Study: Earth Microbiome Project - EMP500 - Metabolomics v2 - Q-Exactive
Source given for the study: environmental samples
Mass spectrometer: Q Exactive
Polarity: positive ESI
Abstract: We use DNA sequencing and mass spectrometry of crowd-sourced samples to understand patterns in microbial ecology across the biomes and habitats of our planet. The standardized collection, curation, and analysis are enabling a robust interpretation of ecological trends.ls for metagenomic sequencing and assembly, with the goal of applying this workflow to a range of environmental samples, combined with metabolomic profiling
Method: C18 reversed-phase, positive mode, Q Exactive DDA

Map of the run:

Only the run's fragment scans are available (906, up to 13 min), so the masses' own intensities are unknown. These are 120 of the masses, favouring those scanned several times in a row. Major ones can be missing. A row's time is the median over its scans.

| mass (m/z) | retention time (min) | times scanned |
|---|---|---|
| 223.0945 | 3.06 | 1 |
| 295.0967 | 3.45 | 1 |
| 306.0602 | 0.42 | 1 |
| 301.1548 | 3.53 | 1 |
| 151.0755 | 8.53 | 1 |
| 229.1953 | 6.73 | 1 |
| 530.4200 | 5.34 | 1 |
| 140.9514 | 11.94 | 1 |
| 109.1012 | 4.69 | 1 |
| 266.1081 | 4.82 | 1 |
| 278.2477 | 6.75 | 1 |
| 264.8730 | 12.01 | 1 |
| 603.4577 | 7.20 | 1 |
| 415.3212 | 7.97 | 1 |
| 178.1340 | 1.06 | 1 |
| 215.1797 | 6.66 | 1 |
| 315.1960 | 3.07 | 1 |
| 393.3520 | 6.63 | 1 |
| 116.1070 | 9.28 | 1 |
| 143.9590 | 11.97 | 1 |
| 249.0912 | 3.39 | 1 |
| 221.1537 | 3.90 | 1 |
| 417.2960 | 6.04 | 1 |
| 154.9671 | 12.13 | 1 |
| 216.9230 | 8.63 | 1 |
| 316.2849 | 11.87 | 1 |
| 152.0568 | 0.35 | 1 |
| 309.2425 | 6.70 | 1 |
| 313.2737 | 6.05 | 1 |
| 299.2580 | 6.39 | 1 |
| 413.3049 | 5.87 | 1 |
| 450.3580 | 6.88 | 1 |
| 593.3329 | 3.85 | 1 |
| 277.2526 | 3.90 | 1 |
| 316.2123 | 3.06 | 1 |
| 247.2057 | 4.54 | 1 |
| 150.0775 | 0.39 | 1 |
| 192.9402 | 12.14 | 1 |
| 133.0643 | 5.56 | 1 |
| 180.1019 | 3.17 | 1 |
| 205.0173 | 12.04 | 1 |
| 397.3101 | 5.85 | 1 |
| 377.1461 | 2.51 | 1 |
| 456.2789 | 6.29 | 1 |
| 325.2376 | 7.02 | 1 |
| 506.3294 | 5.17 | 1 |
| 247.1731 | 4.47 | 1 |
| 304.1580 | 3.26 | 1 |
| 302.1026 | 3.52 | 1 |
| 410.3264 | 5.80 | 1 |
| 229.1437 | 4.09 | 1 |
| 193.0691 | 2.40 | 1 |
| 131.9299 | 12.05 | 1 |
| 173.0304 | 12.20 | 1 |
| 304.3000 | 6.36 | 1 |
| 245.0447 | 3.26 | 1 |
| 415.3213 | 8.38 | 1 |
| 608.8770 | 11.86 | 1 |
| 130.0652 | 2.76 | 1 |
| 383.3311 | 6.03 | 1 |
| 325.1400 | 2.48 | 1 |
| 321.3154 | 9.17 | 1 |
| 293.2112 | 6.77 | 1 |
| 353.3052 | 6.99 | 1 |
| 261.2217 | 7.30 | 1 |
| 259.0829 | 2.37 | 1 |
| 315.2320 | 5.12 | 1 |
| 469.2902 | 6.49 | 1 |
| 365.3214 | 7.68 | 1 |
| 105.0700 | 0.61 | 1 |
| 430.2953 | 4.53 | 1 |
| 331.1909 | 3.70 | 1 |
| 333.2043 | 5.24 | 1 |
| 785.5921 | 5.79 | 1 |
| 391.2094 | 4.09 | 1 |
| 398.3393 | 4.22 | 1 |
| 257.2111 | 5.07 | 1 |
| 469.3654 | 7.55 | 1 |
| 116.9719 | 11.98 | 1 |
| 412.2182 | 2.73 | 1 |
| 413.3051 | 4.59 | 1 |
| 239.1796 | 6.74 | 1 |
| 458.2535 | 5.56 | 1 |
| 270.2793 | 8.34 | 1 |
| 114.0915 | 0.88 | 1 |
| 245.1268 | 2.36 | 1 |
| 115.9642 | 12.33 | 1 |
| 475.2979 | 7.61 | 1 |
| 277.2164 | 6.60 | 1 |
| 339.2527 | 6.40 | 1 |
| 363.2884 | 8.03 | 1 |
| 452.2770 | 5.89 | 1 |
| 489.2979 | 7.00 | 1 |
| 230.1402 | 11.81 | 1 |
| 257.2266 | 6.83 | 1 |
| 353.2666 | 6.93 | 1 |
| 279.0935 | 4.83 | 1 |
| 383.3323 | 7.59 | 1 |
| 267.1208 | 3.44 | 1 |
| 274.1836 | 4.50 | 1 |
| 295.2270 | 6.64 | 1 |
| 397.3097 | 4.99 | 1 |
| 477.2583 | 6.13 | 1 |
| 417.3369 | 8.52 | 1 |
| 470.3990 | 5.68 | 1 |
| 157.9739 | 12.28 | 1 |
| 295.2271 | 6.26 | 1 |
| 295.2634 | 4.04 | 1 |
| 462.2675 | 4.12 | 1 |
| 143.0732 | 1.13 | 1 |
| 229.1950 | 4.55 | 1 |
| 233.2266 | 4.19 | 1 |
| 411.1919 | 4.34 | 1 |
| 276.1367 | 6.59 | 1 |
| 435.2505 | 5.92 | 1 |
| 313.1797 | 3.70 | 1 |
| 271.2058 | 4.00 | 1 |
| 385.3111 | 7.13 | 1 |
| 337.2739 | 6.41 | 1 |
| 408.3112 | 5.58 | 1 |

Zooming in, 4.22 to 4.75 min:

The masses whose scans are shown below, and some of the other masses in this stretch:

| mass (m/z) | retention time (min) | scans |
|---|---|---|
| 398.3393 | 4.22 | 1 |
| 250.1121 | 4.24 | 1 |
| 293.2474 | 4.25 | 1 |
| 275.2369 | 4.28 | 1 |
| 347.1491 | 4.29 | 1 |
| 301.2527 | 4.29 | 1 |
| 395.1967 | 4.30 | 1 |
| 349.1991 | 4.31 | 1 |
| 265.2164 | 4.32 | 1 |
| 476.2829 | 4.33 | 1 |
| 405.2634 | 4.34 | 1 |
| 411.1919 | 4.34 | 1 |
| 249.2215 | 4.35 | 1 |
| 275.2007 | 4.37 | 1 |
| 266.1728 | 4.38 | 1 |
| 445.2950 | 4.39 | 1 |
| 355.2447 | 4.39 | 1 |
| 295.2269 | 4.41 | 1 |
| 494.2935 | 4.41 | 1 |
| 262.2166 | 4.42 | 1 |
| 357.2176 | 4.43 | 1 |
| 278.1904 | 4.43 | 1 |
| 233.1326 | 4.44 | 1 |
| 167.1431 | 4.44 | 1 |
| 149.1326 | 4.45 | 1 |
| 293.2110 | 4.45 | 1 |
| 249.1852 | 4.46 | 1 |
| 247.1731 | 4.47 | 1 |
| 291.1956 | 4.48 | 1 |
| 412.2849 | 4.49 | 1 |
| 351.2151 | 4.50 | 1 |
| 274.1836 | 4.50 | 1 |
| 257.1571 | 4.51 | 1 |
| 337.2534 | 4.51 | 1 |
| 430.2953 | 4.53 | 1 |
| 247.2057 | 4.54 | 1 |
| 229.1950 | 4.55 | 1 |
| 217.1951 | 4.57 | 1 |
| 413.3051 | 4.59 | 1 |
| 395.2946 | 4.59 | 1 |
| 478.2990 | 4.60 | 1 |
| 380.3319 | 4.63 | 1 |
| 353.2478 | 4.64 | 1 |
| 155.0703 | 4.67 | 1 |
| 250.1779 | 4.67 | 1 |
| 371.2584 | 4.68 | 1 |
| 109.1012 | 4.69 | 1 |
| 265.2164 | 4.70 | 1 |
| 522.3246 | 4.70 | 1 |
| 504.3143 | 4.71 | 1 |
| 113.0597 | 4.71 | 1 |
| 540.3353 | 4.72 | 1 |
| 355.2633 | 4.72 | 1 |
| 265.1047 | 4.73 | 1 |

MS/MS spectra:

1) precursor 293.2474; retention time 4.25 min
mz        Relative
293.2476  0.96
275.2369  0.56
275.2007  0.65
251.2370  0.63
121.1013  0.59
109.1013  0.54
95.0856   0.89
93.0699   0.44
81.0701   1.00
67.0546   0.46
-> Tentatively the lipid FA 18:3 methyl ester (C19H32O2, [M+H]+). Confidence 0.56.
Fragment ions: 67.0546 = C5H7+ | 81.0701 = C6H9+ | 93.0699 = C7H9+ | 95.0856 = C7H11+ (loss of C12H22O2) | 109.1013 = C8H13+ (loss of C11H20O2) | 251.2370 = C17H31O+ (loss of C2H2O) | 275.2369 = C19H31O+ (loss of H2O) | 293.2476 = precursor

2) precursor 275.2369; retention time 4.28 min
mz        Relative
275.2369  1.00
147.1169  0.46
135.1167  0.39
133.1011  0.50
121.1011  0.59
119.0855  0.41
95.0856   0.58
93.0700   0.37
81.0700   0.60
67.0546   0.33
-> Comes out with scan 1, and the two masses fit one molecule, C19H32O2, as [M+H]+ there and [M+H-H2O]+ here. That would make the ion C19H31O+.
Fragment ions: 67.0546 = C5H7+ | 81.0700 = C6H9+ (loss of C13H22O) | 93.0700 = C7H9+ (loss of C12H22O) | 95.0856 = C7H11+ (loss of C12H20O) | 119.0855 = C9H11+ (loss of C10H20O) | 133.1011 = C10H13+ (loss of C9H18O) | 135.1167 = C10H15+ (loss of C9H16O) | 147.1169 = C11H15+ (loss of C8H16O) | 275.2369 = precursor

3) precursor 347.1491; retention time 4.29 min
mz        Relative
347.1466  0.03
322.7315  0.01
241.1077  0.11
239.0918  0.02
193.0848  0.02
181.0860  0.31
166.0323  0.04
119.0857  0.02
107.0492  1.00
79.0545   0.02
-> The ion is C19H23O6+. Confidence 0.99.
Fragment ions: 107.0492 = C7H7O+ | 181.0860 = C10H13O3+ (loss of C9H10O3) | 241.1077 = C12H17O5+ (loss of C7H6O) | 347.1466 = precursor

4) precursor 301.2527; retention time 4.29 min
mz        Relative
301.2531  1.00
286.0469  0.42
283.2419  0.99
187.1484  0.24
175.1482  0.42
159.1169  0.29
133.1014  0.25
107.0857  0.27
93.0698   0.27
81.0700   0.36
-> The ion is C21H33O+. Confidence 1.00. Likely class: Steroids and steroid derivatives.
Fragment ions: 81.0700 = C6H9+ | 93.0698 = C7H9+ | 107.0857 = C8H11+ (loss of C13H22O) | 133.1014 = C10H13+ (loss of C11H20O) | 159.1169 = C12H15+ (loss of C9H18O) | 175.1482 = C13H19+ (loss of C8H14O) | 187.1484 = C14H19+ (loss of C7H14O) | 283.2419 = C21H31+ (loss of H2O) | 301.2531 = precursor

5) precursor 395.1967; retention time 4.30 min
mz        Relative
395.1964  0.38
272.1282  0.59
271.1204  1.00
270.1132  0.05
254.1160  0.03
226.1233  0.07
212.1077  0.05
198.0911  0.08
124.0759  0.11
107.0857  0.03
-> Likely formula C23H26N2O4 ([M+H]+, ion C23H27N2O4+). A better scan would help confirm this. Confidence 0.88.
Structure candidates for C23H26N2O4 [M+H]+, most likely first: 8% COc1cc(C=CC(=O)N(CCCCN)C(=O)C=Cc2ccccc2)ccc1O (in silico) | 4% COc1cc(C=CC(O)=NCCCCNC(=O)C=Cc2ccccc2)ccc1O (in silico) | 88% something else
Fragment ions: 124.0759 = C7H10NO+ | 198.0911 = C13H12NO+ (loss of C10H15NO3) | 212.1077 = C14H14NO+ (loss of C9H13NO3) | 226.1233 = C15H16NO+ (loss of C8H11NO3) | 270.1132 = C16H16NO3+ (loss of C7H11NO) | 271.1204 = C16H17NO3+• | 272.1282 = C16H18NO3+ (loss of C7H9NO) | 395.1964 = precursor

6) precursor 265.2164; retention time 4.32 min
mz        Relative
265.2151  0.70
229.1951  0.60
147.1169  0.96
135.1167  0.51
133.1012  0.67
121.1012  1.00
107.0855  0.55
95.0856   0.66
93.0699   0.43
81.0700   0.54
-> The ion is C17H29O2+. Confidence 0.99.
Fragment ions: 81.0700 = C6H9+ (loss of C11H20O2) | 93.0699 = C7H9+ (loss of C10H20O2) | 95.0856 = C7H11+ (loss of C10H18O2) | 107.0855 = C8H11+ (loss of C9H18O2) | 133.1012 = C10H13+ (loss of C7H16O2) | 135.1167 = C10H15+ (loss of C7H14O2) | 147.1169 = C11H15+ (loss of C6H14O2) | 229.1951 = C17H25+ (loss of 2 H2O) | 265.2151 = precursor

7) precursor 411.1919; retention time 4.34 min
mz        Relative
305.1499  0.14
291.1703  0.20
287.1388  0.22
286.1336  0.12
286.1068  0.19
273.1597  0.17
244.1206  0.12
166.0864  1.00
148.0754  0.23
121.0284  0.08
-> Best ion formula, uncertain: C23H27N2O5+. Confidence 0.85.
Fragment ions: 121.0284 = C7H5O2+ | 148.0754 = C9H10NO+ | 166.0864 = C9H12NO2+ | 244.1206 = C14H16N2O2+• | 273.1597 = C16H21N2O2+ (loss of C7H6O3) | 286.1068 = C16H16NO4+ (loss of C7H11NO) | 287.1388 = C16H19N2O3+ (loss of C7H8O2) | 291.1703 = C16H23N2O3+ (loss of C7H4O2) | 305.1499 = C16H21N2O4+ (loss of C7H6O)

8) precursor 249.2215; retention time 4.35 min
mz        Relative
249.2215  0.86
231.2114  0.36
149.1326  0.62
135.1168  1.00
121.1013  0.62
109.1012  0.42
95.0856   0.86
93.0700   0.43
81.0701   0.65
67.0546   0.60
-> The ion is C17H29O+. Confidence 1.00.
Fragment ions: 67.0546 = C5H7+ (loss of C12H22O) | 81.0701 = C6H9+ (loss of C11H20O) | 93.0700 = C7H9+ (loss of C10H20O) | 95.0856 = C7H11+ (loss of C10H18O) | 109.1012 = C8H13+ (loss of C9H16O) | 135.1168 = C10H15+ (loss of C7H14O) | 149.1326 = C11H17+ (loss of C6H12O) | 231.2114 = C17H27+ (loss of H2O) | 249.2215 = precursor

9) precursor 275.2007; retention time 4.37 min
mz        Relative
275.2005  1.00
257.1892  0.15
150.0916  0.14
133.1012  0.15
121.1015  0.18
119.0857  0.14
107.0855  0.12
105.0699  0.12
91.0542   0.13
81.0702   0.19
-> The ion is C18H27O2+. Confidence 1.00.
Fragment ions: 81.0702 = C6H9+ (loss of C12H18O2) | 91.0542 = C7H7+ (loss of C11H20O2) | 105.0699 = C8H9+ (loss of C10H18O2) | 107.0855 = C8H11+ (loss of C10H16O2) | 119.0857 = C9H11+ (loss of C9H16O2) | 133.1012 = C10H13+ (loss of C8H14O2) | 257.1892 = C18H25O+ (loss of H2O) | 275.2005 = precursor

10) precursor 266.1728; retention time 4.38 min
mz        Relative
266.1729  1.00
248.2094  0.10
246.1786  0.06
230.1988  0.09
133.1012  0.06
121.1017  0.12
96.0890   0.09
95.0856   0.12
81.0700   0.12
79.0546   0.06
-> The ion is C13H25NNaO3+. Another ion of the same compound would help confirm this. Confidence 0.93.
Fragment ions: 79.0546 = C6H7+ | 81.0700 = C6H9+ (loss of C7H16NNaO3) | 95.0856 = C7H11+ (loss of C6H14NNaO3) | 133.1012 = C10H13+ | 266.1729 = precursor

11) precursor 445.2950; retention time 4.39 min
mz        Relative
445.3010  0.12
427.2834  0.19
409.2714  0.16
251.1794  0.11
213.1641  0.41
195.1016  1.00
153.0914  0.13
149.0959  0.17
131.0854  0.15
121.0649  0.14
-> The ion is C27H41O5+. Confidence 0.99.
Fragment ions: 121.0649 = C8H9O+ | 131.0854 = C10H11+ | 149.0959 = C10H13O+ | 153.0914 = C9H13O2+ | 195.1016 = C11H15O3+ | 213.1641 = C16H21+ | 251.1794 = C19H23+ (loss of C8H18O5) | 427.2834 = C27H39O4+ (loss of H2O)

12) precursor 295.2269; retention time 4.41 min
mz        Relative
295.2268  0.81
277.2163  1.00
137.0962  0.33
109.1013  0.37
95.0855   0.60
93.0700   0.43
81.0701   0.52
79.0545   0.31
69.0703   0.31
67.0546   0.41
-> The ion is C18H31O3+. Confidence 1.00.
Fragment ions: 67.0546 = C5H7+ | 69.0703 = C5H9+ | 79.0545 = C6H7+ | 81.0701 = C6H9+ | 93.0700 = C7H9+ | 95.0855 = C7H11+ | 109.1013 = C8H13+ (loss of C10H18O3) | 137.0962 = C9H13O+ (loss of C9H18O2) | 277.2163 = C18H29O2+ (loss of H2O) | 295.2268 = precursor

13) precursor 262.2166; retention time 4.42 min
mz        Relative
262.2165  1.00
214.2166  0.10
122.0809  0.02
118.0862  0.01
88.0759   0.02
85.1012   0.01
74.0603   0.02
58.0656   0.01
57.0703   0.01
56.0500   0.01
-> The ion is C17H28NO+.

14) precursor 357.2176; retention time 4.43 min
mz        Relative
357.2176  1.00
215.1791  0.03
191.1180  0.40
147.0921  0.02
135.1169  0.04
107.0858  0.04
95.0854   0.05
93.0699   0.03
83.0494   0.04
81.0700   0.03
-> Best ion formula, uncertain: C21H29N2O3+. Confidence 0.56.
Fragment ions: 81.0700 = C6H9+ | 83.0494 = C5H7O+ | 93.0699 = C7H9+ | 95.0854 = C7H11+ | 107.0858 = C8H11+ | 135.1169 = C10H15+ | 147.0921 = C9H11N2+ | 191.1180 = C11H15N2O+ (loss of C10H14O2) | 215.1791 = C16H23+ (loss of C5H6N2O3) | 357.2176 = precursor

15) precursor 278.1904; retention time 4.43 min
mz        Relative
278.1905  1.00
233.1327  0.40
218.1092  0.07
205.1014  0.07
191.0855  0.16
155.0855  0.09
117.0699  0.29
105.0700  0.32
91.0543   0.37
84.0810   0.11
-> [M+H]+, C20H23N, CN(C)CCC=C1c2ccccc2CCc2ccccc21, Amitriptyline [level 2].
Fragment ions: 84.0810 = C5H10N+ (loss of C15H14) | 91.0543 = C7H7+ benzyl/tropylium | 105.0700 = C8H9+ (loss of C12H15N) | 117.0699 = C9H9+ (loss of C11H15N) | 155.0855 = C12H11+ (loss of C8H13N) | 191.0855 = C15H11+ (loss of C5H13N) | 205.1014 = C16H13+ from *C=C1c2ccccc2CCc2ccccc21 | 218.1092 = C17H14+• | 233.1327 = C18H17+ (loss of C2H7N) | 278.1905 = precursor

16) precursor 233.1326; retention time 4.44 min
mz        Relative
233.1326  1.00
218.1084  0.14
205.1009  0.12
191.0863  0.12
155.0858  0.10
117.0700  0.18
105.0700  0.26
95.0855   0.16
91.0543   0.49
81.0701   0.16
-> The ion is C18H17+. Confidence 1.00.
Fragment ions: 81.0701 = C6H9+ (loss of C12H8) | 91.0543 = C7H7+ (loss of C11H10) | 95.0855 = C7H11+ (loss of C11H6) | 105.0700 = C8H9+ (loss of C10H8) | 117.0700 = C9H9+ (loss of C9H8) | 155.0858 = C12H11+ (loss of C6H6) | 191.0863 = C15H11+ (loss of C3H6) | 205.1009 = C16H13+ (loss of C2H4) | 218.1084 = C17H14+• | 233.1326 = precursor

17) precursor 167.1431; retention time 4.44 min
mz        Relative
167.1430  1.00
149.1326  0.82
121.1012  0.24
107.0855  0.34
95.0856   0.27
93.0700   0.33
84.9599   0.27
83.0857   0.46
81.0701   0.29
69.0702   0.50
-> The ion is C11H19O+. Confidence 1.00.
Fragment ions: 69.0702 = C5H9+ (loss of C6H10O) | 81.0701 = C6H9+ (loss of C5H10O) | 83.0857 = C6H11+ (loss of C5H8O) | 93.0700 = C7H9+ (loss of C4H10O) | 95.0856 = C7H11+ (loss of C4H8O) | 107.0855 = C8H11+ (loss of C3H8O) | 149.1326 = C11H17+ (loss of H2O) | 167.1430 = precursor

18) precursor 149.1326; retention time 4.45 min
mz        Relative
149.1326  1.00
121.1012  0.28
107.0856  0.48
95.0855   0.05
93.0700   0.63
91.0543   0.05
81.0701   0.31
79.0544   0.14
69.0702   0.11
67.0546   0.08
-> The ion is C11H17+. Confidence 1.00.
Fragment ions: 67.0546 = C5H7+ (loss of C6H10) | 69.0702 = C5H9+ (loss of C6H8) | 79.0544 = C6H7+ (loss of C5H10) | 81.0701 = C6H9+ (loss of C5H8) | 91.0543 = C7H7+ (loss of C4H10) | 93.0700 = C7H9+ (loss of C4H8) | 95.0855 = C7H11+ (loss of C4H6) | 107.0856 = C8H11+ (loss of C3H6) | 149.1326 = precursor

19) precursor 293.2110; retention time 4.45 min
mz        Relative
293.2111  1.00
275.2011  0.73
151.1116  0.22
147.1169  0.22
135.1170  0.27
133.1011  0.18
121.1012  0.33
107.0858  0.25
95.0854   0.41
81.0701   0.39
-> The ion is C18H29O3+. Confidence 1.00. Likely class: Fatty Acyls.
Fragment ions: 81.0701 = C6H9+ | 95.0854 = C7H11+ (loss of C11H18O3) | 107.0858 = C8H11+ (loss of C10H18O3) | 133.1011 = C10H13+ (loss of C8H16O3) | 135.1170 = C10H15+ (loss of C8H14O3) | 147.1169 = C11H15+ (loss of C7H14O3) | 151.1116 = C10H15O+ (loss of C8H14O2) | 275.2011 = C18H27O2+ (loss of H2O) | 293.2111 = precursor

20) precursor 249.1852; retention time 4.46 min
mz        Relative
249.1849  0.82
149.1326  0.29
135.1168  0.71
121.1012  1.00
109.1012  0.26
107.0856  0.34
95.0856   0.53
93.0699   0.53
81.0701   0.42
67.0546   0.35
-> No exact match. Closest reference: FA 18:3;O ([M+H-H2O]+ 277.2162), shifted by -28.0313 (-C2H4). That gives C16H25O2+. The scaffold is a hypothesis.
Fragment ions: 67.0546 = C5H7+ (loss of C11H18O2) | 81.0701 = C6H9+ (loss of C10H16O2) | 93.0699 = C7H9+ (loss of C9H16O2) | 95.0856 = C7H11+ (loss of C9H14O2) | 107.0856 = C8H11+ (loss of C8H14O2) | 109.1012 = C8H13+ (loss of C8H12O2) | 135.1168 = C10H15+ (loss of C6H10O2) | 149.1326 = C11H17+ (loss of C5H8O2) | 249.1849 = precursor

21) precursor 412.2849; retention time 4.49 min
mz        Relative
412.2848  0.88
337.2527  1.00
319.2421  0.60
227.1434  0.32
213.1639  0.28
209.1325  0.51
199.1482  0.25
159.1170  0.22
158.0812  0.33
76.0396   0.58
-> The ion is C26H38NO3+. Confidence 0.99.
Fragment ions: 76.0396 = C2H6NO2+ | 158.0812 = C7H12NO3+ | 159.1170 = C12H15+ | 199.1482 = C15H19+ | 209.1325 = C16H17+ | 213.1639 = C16H21+ (loss of C10H17NO3) | 227.1434 = C16H19O+ (loss of C10H19NO2) | 319.2421 = C24H31+ (loss of C2H7NO3) | 337.2527 = C24H33O+ (loss of C2H5NO2) | 412.2848 = precursor

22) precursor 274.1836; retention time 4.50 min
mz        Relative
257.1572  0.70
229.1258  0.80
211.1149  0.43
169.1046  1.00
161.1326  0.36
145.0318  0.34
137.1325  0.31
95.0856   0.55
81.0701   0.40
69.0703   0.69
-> The ion is C14H28NO2S+. Confidence 0.93.
Fragment ions: 69.0703 = C5H9+ | 81.0701 = C6H9+ (loss of C8H19NO2S) | 95.0856 = C7H11+ (loss of C7H17NO2S) | 137.1325 = C10H17+ (loss of C4H11NO2S) | 145.0318 = C6H9O2S+ (loss of C8H19N) | 161.1326 = C12H17+ | 169.1046 = C10H17S+ (loss of C4H11NO2) | 211.1149 = C12H19OS+ | 229.1258 = C12H21O2S+ (loss of C2H7N) | 257.1572 = C14H25O2S+ (loss of NH3)

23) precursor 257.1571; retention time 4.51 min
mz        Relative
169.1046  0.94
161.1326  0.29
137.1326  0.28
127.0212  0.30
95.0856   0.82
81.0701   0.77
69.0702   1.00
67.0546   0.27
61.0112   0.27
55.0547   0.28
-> Best ion formula, uncertain: C14H25O2S+. Confidence 0.72.
Fragment ions: 55.0547 = C4H7+ | 61.0112 = C2H5S+ (loss of C12H20O2) | 67.0546 = C5H7+ (loss of C9H18O2S) | 69.0702 = C5H9+ (loss of C9H16O2S) | 81.0701 = C6H9+ (loss of C8H16O2S) | 95.0856 = C7H11+ (loss of C7H14O2S) | 127.0212 = C6H7OS+ (loss of C8H18O) | 137.1326 = C10H17+ (loss of C4H8O2S) | 161.1326 = C12H17+ | 169.1046 = C10H17S+ (loss of C4H8O2)

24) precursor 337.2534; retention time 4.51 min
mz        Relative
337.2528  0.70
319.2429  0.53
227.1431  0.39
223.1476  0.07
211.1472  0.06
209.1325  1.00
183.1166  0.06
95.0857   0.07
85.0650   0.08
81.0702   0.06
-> Best ion formula, uncertain: C24H33O+. Confidence 0.84.
Fragment ions: 81.0702 = C6H9+ | 85.0650 = C5H9O+ | 95.0857 = C7H11+ | 183.1166 = C14H15+ (loss of C10H18O) | 209.1325 = C16H17+ (loss of C8H16O) | 223.1476 = C17H19+ (loss of C7H14O) | 227.1431 = C16H19O+ (loss of C8H14) | 319.2429 = C24H31+ (loss of H2O) | 337.2528 = precursor

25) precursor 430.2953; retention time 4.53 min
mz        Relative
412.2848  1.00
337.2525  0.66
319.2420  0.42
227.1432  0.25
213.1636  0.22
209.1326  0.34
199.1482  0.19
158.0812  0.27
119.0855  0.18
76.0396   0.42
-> Neutral formula C26H43NO6 ([M+H-2H2O]+); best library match glycocholic acid, SMILES CC(CCC(=O)NCC(=O)O)C1CCC2C3C(O)CC4CC(O)CCC4(C)C3CC(O)C12C. Isomers are not excluded.
Fragment ions: 76.0396 = C2H6NO2+ | 119.0855 = C9H11+ | 158.0812 = C7H12NO3+ from *C(C)CCC(=O)NCC(=O)O | 199.1482 = C15H19+ | 209.1326 = C16H17+ | 213.1636 = C16H21+ | 227.1432 = C16H19O+ | 319.2420 = C24H31+ | 337.2525 = C24H33O+ (loss of C2H7NO3) | 412.2848 = C26H38NO3+ (loss of H2O)

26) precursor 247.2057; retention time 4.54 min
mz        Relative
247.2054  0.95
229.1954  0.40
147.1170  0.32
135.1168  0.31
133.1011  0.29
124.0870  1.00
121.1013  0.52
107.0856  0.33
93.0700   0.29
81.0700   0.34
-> The ion is C17H27O+. Confidence 1.00.
Fragment ions: 81.0700 = C6H9+ (loss of C11H18O) | 93.0700 = C7H9+ (loss of C10H18O) | 107.0856 = C8H11+ (loss of C9H16O) | 133.1011 = C10H13+ (loss of C7H14O) | 135.1168 = C10H15+ (loss of C7H12O) | 147.1170 = C11H15+ (loss of C6H12O) | 229.1954 = C17H25+ (loss of H2O) | 247.2054 = precursor

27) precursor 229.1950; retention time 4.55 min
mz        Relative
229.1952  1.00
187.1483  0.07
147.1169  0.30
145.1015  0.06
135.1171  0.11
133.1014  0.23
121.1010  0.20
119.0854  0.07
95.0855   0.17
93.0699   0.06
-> The ion is C17H25+. Confidence 0.99.
Fragment ions: 93.0699 = C7H9+ (loss of C10H16) | 95.0855 = C7H11+ (loss of C10H14) | 119.0854 = C9H11+ (loss of C8H14) | 133.1014 = C10H13+ (loss of C7H12) | 135.1171 = C10H15+ (loss of C7H10) | 145.1015 = C11H13+ (loss of C6H12) | 147.1169 = C11H15+ (loss of C6H10) | 187.1483 = C14H19+ (loss of C3H6) | 229.1952 = precursor

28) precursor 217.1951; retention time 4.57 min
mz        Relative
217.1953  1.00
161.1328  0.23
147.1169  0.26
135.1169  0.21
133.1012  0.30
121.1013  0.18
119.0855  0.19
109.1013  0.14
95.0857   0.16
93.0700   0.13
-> The ion is C16H25+. Confidence 1.00.
Fragment ions: 93.0700 = C7H9+ (loss of C9H16) | 95.0857 = C7H11+ (loss of C9H14) | 109.1013 = C8H13+ (loss of C8H12) | 119.0855 = C9H11+ (loss of C7H14) | 133.1012 = C10H13+ (loss of C6H12) | 135.1169 = C10H15+ (loss of C6H10) | 147.1169 = C11H15+ (loss of C5H10) | 161.1328 = C12H17+ (loss of C4H8) | 217.1953 = precursor

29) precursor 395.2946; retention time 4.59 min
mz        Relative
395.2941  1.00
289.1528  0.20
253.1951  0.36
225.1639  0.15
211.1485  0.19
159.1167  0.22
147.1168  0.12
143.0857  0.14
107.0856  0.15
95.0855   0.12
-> Best ion formula, uncertain: C27H39O2+. Confidence 0.60.
Fragment ions: 95.0855 = C7H11+ | 107.0856 = C8H11+ | 143.0857 = C11H11+ | 147.1168 = C11H15+ | 159.1167 = C12H15+ | 211.1485 = C16H19+ (loss of C11H20O2) | 225.1639 = C17H21+ (loss of C10H18O2) | 253.1951 = C19H25+ (loss of C8H14O2) | 395.2941 = precursor

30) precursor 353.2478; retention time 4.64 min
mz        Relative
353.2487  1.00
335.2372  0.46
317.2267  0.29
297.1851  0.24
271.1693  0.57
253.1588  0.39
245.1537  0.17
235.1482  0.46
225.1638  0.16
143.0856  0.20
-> The ion is C24H33O2+. Confidence 0.99.
Fragment ions: 143.0856 = C11H11+ | 225.1638 = C17H21+ (loss of C7H12O2) | 235.1482 = C18H19+ (loss of C6H14O2) | 245.1537 = C16H21O2+ (loss of C8H12) | 253.1588 = C18H21O+ (loss of C6H12O) | 271.1693 = C18H23O2+ (loss of C6H10) | 297.1851 = C20H25O2+ (loss of C4H8) | 317.2267 = C24H29+ (loss of 2 H2O) | 335.2372 = C24H31O+ (loss of H2O) | 353.2487 = precursor

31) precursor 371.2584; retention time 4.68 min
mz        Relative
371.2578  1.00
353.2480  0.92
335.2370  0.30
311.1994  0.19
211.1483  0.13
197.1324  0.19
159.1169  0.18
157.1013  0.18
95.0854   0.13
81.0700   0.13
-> The ion is C24H35O3+. Confidence 1.00.
Fragment ions: 81.0700 = C6H9+ | 95.0854 = C7H11+ | 157.1013 = C12H13+ | 159.1169 = C12H15+ | 197.1324 = C15H17+ (loss of C9H18O3) | 211.1483 = C16H19+ (loss of C8H16O3) | 335.2370 = C24H31O+ (loss of 2 H2O) | 353.2480 = C24H33O2+ (loss of H2O) | 371.2578 = precursor

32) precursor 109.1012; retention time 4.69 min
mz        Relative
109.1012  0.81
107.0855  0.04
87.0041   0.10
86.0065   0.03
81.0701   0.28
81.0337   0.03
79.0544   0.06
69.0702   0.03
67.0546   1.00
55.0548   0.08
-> The ion is C8H13+. Confidence 1.00.
Fragment ions: 55.0548 = C4H7+ (loss of C4H6) | 67.0546 = C5H7+ (loss of C3H6) | 79.0544 = C6H7+ (loss of C2H6) | 81.0701 = C6H9+ (loss of C2H4) | 109.1012 = precursor

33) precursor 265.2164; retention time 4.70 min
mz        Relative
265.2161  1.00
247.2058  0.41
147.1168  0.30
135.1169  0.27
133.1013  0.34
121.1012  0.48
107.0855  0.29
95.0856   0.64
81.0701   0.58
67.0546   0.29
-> The ion is C17H29O2+. Confidence 0.99.
Fragment ions: 67.0546 = C5H7+ (loss of C12H22O2) | 81.0701 = C6H9+ (loss of C11H20O2) | 95.0856 = C7H11+ (loss of C10H18O2) | 107.0855 = C8H11+ (loss of C9H18O2) | 133.1013 = C10H13+ (loss of C7H16O2) | 135.1169 = C10H15+ (loss of C7H14O2) | 147.1168 = C11H15+ (loss of C6H14O2) | 247.2058 = C17H27O+ (loss of H2O) | 265.2161 = precursor

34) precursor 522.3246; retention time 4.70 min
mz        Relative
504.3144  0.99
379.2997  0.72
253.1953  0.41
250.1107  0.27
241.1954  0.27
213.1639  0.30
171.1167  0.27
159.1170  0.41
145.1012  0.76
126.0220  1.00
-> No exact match. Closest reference: Taurocholic acid, CC(CCC(=O)NCCS(=O)(=O)O)C1CCC2C3C(O)CC4CC(O)CCC4(C)C3CC(O)C12C ([M+H-2H2O]+ 480.2778), shifted by +42.0470 (+C3H6). That gives C29H48NO5S+. The scaffold is a hypothesis.
Fragment ions: 126.0220 = C2H8NO3S+ | 145.1012 = C11H13+ | 159.1170 = C12H15+ | 171.1167 = C13H15+ | 213.1639 = C16H21+ | 241.1954 = C18H25+ | 250.1107 = C10H20NO4S+ | 253.1953 = C19H25+ | 379.2997 = C27H39O+ | 504.3144 = C29H46NO4S+ (loss of H2O)

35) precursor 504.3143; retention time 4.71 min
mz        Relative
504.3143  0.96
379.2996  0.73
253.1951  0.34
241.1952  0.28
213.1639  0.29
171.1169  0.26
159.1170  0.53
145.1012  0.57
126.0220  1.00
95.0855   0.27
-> Level 4: C29H46NO4S+.
Fragment ions: 95.0855 = C7H11+ | 126.0220 = C2H8NO3S+ | 145.1012 = C11H13+ | 159.1170 = C12H15+ | 171.1169 = C13H15+ | 213.1639 = C16H21+ | 241.1952 = C18H25+ | 253.1951 = C19H25+ | 379.2996 = C27H39O+ (loss of C2H7NO3S) | 504.3143 = precursor

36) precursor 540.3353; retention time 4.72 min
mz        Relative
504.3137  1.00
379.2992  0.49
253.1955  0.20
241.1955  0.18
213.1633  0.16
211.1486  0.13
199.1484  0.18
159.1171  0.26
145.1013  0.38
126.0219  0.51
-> The ion is C29H50NO6S+. Confidence 0.99.
Structure candidates for C29H51NO7S [M+H-H2O]+, most likely first: 26% CC(CCCC(C)C1CCC2C3C(O)CC4CC(O)CCC4(C)C3CC(O)C12C)C(=O)NCCS(=O)(=O)O | 74% something else
Fragment ions: 126.0219 = C2H8NO3S+ | 145.1013 = C11H13+ | 159.1171 = C12H15+ | 199.1484 = C15H19+ | 211.1486 = C16H19+ | 213.1633 = C16H21+ | 241.1955 = C18H25+ | 253.1955 = C19H25+ | 379.2992 = C27H39O+ | 504.3137 = C29H46NO4S+ (loss of 2 H2O)

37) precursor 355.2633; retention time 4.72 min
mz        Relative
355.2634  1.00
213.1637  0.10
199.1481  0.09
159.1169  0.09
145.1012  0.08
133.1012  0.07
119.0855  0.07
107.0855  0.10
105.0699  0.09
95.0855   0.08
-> The ion is C24H35O2+. Confidence 1.00.
Fragment ions: 95.0855 = C7H11+ | 105.0699 = C8H9+ | 107.0855 = C8H11+ | 119.0855 = C9H11+ | 133.1012 = C10H13+ | 145.1012 = C11H13+ | 159.1169 = C12H15+ (loss of C12H20O2) | 199.1481 = C15H19+ (loss of C9H16O2) | 213.1637 = C16H21+ (loss of C8H14O2) | 355.2634 = precursor

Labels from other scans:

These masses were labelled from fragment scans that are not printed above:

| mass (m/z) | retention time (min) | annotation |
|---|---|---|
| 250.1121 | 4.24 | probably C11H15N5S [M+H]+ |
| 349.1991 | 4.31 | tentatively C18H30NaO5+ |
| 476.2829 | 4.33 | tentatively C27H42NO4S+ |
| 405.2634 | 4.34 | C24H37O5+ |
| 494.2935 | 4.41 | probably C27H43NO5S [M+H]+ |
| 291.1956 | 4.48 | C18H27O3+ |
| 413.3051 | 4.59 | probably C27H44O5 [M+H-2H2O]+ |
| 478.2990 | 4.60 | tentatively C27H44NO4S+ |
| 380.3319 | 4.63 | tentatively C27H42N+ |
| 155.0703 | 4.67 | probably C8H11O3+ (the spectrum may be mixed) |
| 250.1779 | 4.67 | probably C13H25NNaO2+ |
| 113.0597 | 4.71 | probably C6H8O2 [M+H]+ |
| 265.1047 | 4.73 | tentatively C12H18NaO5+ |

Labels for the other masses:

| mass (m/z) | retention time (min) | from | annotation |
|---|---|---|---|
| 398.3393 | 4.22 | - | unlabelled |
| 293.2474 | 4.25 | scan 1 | tentatively FA 18:3 methyl ester, C19H32O2 [M+H]+ |
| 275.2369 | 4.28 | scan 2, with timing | probably [M+H-H2O]+ of the molecule that gives 293.2474 (tentatively FA 18:3 methyl ester) |
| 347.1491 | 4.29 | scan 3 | C19H23O6+ |
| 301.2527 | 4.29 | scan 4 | C21H33O+ |
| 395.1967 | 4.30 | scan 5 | probably C23H26N2O4 [M+H]+ |
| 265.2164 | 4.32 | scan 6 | C17H29O2+ |
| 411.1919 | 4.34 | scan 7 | tentatively C23H27N2O5+ |
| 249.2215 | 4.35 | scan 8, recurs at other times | C17H29O+ (perhaps background, or a peak's tail) |
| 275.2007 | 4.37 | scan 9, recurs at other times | C18H27O2+ (perhaps background, or a peak's tail) |
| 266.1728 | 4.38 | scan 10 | probably C13H25NNaO3+ |
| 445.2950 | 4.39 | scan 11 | C27H41O5+ |
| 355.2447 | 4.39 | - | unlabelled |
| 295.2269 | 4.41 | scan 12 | C18H31O3+ |
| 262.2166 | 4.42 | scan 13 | probably C17H28NO+ |
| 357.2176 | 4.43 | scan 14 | tentatively C21H29N2O3+ |
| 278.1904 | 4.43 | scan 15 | putatively Amitriptyline, C20H23N [M+H]+ |
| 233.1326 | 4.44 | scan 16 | C18H17+ |
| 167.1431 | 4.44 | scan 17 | C11H19O+ |
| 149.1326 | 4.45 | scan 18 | C11H17+ |
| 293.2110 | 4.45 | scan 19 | C18H29O3+ |
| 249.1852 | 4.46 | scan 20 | C16H25O2+ |
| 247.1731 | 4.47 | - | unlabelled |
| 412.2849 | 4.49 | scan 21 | C26H38NO3+ |
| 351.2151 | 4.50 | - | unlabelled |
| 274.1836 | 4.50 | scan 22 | C14H28NO2S+ |
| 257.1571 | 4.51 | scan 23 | tentatively C14H25O2S+ |
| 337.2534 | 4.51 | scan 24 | tentatively C24H33O+ |
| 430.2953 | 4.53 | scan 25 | putatively glycocholic acid, C26H43NO6 [M+H-2H2O]+ |
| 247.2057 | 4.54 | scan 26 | C17H27O+ |
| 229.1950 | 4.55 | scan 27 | C17H25+ |
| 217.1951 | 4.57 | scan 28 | C16H25+ |
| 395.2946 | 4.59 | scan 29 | tentatively C27H39O2+ |
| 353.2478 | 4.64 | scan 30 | C24H33O2+ |
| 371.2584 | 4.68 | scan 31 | C24H35O3+ |
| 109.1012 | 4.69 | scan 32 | C8H13+ |
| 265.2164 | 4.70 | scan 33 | C17H29O2+ |
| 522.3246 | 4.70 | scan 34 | C29H48NO5S+ |
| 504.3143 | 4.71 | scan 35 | C29H46NO4S+ |
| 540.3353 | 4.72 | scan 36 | C29H50NO6S+ |
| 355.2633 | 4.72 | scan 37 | C24H35O2+ |

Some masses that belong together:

- At 4.25 min, 2 masses probably come from one molecule, tentatively FA 18:3 methyl ester (C19H32O2): 293.2474 [M+H]+ and 275.2369 [M+H-H2O]+.